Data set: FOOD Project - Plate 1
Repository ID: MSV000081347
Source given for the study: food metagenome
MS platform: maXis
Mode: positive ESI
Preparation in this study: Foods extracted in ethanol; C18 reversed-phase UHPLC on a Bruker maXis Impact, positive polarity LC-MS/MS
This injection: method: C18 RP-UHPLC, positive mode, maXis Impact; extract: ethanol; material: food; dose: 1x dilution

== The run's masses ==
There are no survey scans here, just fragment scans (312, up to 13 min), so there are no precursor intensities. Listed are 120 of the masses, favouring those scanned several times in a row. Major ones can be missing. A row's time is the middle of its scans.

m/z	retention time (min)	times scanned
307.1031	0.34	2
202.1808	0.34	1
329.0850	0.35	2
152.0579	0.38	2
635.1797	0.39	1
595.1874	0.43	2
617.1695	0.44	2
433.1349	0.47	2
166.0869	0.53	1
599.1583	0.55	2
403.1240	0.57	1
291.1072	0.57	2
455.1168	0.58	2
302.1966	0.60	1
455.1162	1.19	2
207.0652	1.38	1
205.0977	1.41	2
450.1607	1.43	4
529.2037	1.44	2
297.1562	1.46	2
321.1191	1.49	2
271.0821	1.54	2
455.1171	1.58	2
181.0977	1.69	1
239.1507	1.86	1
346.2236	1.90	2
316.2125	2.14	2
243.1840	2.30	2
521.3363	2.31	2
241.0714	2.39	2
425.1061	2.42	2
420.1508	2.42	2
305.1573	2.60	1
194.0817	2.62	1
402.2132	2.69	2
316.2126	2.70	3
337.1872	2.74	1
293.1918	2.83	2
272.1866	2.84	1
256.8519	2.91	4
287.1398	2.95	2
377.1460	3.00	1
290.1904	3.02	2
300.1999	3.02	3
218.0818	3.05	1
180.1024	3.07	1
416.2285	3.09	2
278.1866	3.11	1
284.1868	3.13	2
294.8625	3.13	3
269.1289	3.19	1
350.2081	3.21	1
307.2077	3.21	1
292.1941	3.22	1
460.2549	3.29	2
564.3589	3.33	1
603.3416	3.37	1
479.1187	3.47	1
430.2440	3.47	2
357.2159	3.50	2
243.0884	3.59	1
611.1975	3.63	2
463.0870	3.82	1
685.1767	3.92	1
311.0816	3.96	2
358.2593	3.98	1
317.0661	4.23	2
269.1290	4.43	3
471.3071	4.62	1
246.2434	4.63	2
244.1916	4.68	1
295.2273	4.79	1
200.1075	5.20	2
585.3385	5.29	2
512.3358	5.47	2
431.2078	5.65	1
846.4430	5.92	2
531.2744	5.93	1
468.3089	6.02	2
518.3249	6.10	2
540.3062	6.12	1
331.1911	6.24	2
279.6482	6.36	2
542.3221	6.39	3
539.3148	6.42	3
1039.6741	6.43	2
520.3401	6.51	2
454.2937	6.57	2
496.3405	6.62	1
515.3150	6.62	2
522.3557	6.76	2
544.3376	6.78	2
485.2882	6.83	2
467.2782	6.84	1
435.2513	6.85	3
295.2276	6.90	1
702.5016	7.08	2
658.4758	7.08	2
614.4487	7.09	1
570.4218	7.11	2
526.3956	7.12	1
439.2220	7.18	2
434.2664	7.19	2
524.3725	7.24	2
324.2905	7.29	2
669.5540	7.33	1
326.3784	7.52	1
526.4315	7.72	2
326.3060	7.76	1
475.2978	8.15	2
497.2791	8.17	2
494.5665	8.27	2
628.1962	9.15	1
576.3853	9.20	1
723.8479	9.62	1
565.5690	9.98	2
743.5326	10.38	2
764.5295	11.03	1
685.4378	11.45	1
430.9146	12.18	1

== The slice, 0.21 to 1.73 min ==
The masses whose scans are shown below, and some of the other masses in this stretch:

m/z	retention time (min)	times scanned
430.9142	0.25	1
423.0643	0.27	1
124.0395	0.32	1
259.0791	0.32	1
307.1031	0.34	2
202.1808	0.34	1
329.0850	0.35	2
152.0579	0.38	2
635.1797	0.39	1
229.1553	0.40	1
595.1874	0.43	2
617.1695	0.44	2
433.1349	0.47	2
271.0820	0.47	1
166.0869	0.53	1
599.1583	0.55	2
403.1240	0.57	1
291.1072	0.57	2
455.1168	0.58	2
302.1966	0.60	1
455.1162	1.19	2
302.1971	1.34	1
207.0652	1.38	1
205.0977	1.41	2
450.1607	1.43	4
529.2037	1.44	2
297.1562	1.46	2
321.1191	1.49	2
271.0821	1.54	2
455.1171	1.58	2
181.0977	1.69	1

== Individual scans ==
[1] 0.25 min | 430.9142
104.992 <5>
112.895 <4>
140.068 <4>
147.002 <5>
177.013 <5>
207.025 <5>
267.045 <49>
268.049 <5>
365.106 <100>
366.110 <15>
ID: Reads as salt cluster ion. This scan alone may not settle the call.

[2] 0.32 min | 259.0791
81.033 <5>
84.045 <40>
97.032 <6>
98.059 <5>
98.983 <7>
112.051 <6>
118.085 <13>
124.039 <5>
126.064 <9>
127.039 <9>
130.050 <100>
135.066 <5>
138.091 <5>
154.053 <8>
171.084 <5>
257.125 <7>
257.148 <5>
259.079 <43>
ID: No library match. Candidate ion formulas, none certain: C7H11N6O5+, score 0.08. Small ions: 135.066 C5H11O4+, 130.050 C5H8NO3+, 112.051 C4H6N3O+, 84.045 C4H6NO+. Commonly read as 84.045 (glutamate or glutamine fragment), though other structures fit.

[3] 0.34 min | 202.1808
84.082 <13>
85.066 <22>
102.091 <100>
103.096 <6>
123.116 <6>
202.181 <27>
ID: Putatively 4-Hydroxy-1-(2-hydroxyethyl)-2,2,6,6-tetramethylpiperidine (C11H23NO2, [M+H]+): CC1(C)CC(O)CC(C)(C)N1CCO

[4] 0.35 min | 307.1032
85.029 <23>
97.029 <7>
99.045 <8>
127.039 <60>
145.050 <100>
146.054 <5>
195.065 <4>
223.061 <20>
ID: The ion is C12H19O9+.

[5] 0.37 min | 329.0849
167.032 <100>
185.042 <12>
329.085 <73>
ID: C12H18NaO9+; most likely C12H18O9 as [M+Na]+. No structure assigned.
Candidates for C12H18O9 [M+Na]+, with the chance of each:
0.06 CC1OC(CO)=C(OC2OC(CO)C(O)C(O)C2O)C1=O
0.04 Penicitriketo, CC(=O)C1(O)C=C(OC2OC(CO)C(O)C(O)C2O)CO1
0.03 CC1=C(OC2OC(CO)C(O)C(O)C2O)C(=O)C(O)CO1 (in silico)
0.87 something else

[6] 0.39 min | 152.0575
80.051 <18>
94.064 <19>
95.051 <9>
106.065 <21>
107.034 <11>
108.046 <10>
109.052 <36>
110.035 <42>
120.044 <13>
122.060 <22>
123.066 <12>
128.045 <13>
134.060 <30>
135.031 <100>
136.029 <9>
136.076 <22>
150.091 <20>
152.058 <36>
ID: Ion formula probably C5H6N5O+. This scan alone may not settle the call.

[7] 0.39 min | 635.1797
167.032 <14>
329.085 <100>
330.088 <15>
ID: Appears at about the same time as scan 5, and together they fit one molecule, C12H18O9, as [M+Na]+ there and [2M+Na]+ here. So this ion is probably C24H36NaO18+.

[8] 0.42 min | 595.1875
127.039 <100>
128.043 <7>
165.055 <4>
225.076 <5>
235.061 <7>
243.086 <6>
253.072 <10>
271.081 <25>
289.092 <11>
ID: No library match. No confident formula. Losses from the precursor: C12H20O10 to 271.081. Small ions: 127.039 C6H7O3+.

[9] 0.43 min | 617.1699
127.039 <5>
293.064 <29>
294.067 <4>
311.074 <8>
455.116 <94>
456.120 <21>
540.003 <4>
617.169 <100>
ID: Ion formula probably C24H34NaO17+.

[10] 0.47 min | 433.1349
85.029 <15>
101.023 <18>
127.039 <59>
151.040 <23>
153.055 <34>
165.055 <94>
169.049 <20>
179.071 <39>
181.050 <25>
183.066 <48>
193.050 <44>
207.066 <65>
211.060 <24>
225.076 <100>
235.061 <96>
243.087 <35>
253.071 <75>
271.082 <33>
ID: Ion formula probably C18H25O12+.

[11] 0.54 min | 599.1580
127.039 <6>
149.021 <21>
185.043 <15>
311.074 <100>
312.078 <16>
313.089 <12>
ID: The ion is C24H32NaO16+.

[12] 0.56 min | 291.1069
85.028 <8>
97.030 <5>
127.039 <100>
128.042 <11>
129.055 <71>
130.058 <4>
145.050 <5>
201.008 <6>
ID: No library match. Candidate ion formulas, none certain: C12H19O8+, score 0.26. Small ions: 129.055 C6H9O3+, 127.039 C6H7O3+, 85.028 C4H5O2+.

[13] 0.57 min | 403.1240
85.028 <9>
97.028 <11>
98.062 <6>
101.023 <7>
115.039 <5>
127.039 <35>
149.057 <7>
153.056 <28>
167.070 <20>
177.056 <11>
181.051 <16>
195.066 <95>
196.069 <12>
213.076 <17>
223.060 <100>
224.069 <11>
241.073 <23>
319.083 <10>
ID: The ion is C17H23O11+.

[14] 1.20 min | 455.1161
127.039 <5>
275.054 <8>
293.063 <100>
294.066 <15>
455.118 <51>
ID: C18H24NaO12+; most likely C18H24O12 as [M+Na]+. No structure assigned.
Candidates for C18H24O12 [M+Na]+, with the chance of each:
0.12 Griselinoside, COC(=O)C1=COC(OC2OC(CO)C(O)C(O)C2O)C2C(C(=O)OC)CC(=O)C12
0.08 Asperulosidic acid, CC(=O)OCC1=CC(O)C2C(C(=O)O)=COC(OC3OC(CO)C(O)C(O)C3O)C12
0.80 something else

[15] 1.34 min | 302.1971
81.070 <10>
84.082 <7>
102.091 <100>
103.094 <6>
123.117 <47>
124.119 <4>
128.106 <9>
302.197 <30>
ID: Tentatively CC1(C)CC(OC(=O)CCC(=O)O)CC(C)(C)N1CCO (C15H27NO5, [M+H]+).
Candidates for C15H27NO5 [M+H]+, with the chance of each:
0.51 CC1(C)CC(OC(=O)CCC(=O)O)CC(C)(C)N1CCO
0.05 CC1(C)CC(O)CC(C)(C)N1CCOC(=O)CCC(=O)O
0.04 CCON1C(C)(C)CC(OC(=O)CCC(=O)O)CC1(C)C
0.03 CC(O)N1C(C)(C)CC(OC(=O)CCC(=O)O)CC1(C)C
0.37 something else

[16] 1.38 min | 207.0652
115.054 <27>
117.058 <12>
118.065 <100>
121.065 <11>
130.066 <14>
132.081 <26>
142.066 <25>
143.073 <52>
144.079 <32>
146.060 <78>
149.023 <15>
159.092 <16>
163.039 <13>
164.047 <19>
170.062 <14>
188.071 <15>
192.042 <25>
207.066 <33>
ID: The ion is C11H11O4+. May be an in-source fragment. Much of the strong signal is not assigned to this ion.

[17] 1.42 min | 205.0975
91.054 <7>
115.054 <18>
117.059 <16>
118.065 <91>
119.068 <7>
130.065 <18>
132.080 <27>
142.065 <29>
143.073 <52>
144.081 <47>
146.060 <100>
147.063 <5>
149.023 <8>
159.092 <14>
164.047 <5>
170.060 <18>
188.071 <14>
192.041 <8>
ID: Putatively Tryptophan (C11H12N2O2, [M+H]+): C(c1c[nH]c2ccccc12)C(N)C(=O)O. Class: Indoles and derivatives.

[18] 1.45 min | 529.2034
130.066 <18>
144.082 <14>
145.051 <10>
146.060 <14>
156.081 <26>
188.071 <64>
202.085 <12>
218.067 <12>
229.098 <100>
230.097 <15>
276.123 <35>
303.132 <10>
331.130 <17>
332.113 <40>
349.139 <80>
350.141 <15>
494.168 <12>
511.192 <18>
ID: C23H33N2O12+; most likely C23H32N2O12 as [M+H]+. No structure assigned.

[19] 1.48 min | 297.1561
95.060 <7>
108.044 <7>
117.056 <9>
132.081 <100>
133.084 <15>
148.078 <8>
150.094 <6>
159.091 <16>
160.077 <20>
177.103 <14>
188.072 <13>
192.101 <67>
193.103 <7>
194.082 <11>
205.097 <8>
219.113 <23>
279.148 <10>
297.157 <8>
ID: Ion formula probably C13H21N4O4+.
Candidates for C13H20N4O4 [M+H]+, with the chance of each:
0.15 COC(=O)C(CCCNC(=N)N)n1c(C=O)ccc1CO (in silico)
0.85 something else

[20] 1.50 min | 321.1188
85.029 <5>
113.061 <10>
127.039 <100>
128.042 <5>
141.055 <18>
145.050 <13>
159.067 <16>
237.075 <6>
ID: Ion formula probably C13H21O9+.

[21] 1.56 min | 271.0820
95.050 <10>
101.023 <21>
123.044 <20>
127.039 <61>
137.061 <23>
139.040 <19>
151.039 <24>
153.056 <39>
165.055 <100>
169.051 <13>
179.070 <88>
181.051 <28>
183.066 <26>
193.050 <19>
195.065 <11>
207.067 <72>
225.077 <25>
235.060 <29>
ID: C12H15O7+; most likely C12H14O7 as [M+H]+. No structure assigned.

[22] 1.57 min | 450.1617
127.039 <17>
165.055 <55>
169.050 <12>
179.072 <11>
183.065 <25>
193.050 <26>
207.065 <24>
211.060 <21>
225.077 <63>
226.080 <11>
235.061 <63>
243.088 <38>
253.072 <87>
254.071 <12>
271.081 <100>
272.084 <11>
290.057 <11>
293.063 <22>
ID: C18H28NO12+; most likely C18H24O12 as [M+NH4]+. No structure assigned.

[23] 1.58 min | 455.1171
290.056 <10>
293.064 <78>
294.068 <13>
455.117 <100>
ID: C18H24NaO12+; most likely C18H24O12 as [M+Na]+. No structure assigned.
Candidates for C18H24O12 [M+Na]+, with the chance of each:
0.29 Griselinoside, COC(=O)C1=COC(OC2OC(CO)C(O)C(O)C2O)C2C(C(=O)OC)CC(=O)C12
0.10 Asperulosidic acid, CC(=O)OCC1=CC(O)C2C(C(=O)O)=COC(OC3OC(CO)C(O)C(O)C3O)C12
0.61 something else

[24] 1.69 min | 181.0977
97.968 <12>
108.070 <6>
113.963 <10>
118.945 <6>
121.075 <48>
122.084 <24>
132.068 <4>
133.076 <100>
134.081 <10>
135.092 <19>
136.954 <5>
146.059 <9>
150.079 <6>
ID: The ion is C9H13N2O2+.

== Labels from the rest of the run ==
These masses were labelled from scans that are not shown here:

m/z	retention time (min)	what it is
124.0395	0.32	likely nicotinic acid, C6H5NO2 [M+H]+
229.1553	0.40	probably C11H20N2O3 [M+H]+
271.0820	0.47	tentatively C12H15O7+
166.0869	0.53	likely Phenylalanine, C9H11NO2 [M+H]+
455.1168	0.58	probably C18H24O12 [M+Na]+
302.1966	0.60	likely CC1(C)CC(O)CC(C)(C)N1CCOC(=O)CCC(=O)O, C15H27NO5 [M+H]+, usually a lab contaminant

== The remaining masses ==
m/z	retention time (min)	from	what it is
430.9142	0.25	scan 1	probably a salt cluster ion
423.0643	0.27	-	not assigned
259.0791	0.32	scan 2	not assigned
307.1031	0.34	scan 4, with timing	probably [M+H]+ of the molecule that gives 329.0850 (C12H18O9)
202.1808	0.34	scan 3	putatively 4-Hydroxy-1-(2-hydroxyethyl)-2,2,6,6-tetramethylpiperidine, C11H23NO2 [M+H]+, usually a lab contaminant
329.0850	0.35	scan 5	probably C12H18O9 [M+Na]+
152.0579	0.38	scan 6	tentatively C5H6N5O+
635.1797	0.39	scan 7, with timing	probably [2M+Na]+ of the molecule that gives 329.0850 (C12H18O9)
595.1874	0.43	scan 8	not assigned
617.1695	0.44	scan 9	tentatively C24H34NaO17+
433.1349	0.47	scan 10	tentatively C18H25O12+
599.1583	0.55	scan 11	C24H32NaO16+
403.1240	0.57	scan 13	C17H23O11+
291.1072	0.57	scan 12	not assigned
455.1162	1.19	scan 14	probably C18H24O12 [M+Na]+
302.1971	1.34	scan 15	tentatively CC1(C)CC(OC(=O)CCC(=O)O)CC(C)(C)N1CCO, C15H27NO5 [M+H]+, usually a lab contaminant
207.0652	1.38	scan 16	probably C11H11O4+ (the spectrum may be mixed)
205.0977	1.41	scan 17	putatively Tryptophan, C11H12N2O2 [M+H]+
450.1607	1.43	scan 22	probably C18H24O12 [M+NH4]+
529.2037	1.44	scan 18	probably C23H32N2O12 [M+H]+
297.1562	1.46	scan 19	tentatively C13H21N4O4+
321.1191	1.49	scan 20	tentatively C13H21O9+
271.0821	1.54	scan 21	probably C12H14O7 [M+H]+
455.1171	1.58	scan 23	probably C18H24O12 [M+Na]+
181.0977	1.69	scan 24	C9H13N2O2+

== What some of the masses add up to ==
- At 0.35 min, 3 masses probably come from one molecule, C12H18O9: 329.0850 [M+Na]+, 307.1031 [M+H]+ and 635.1797 [2M+Na]+.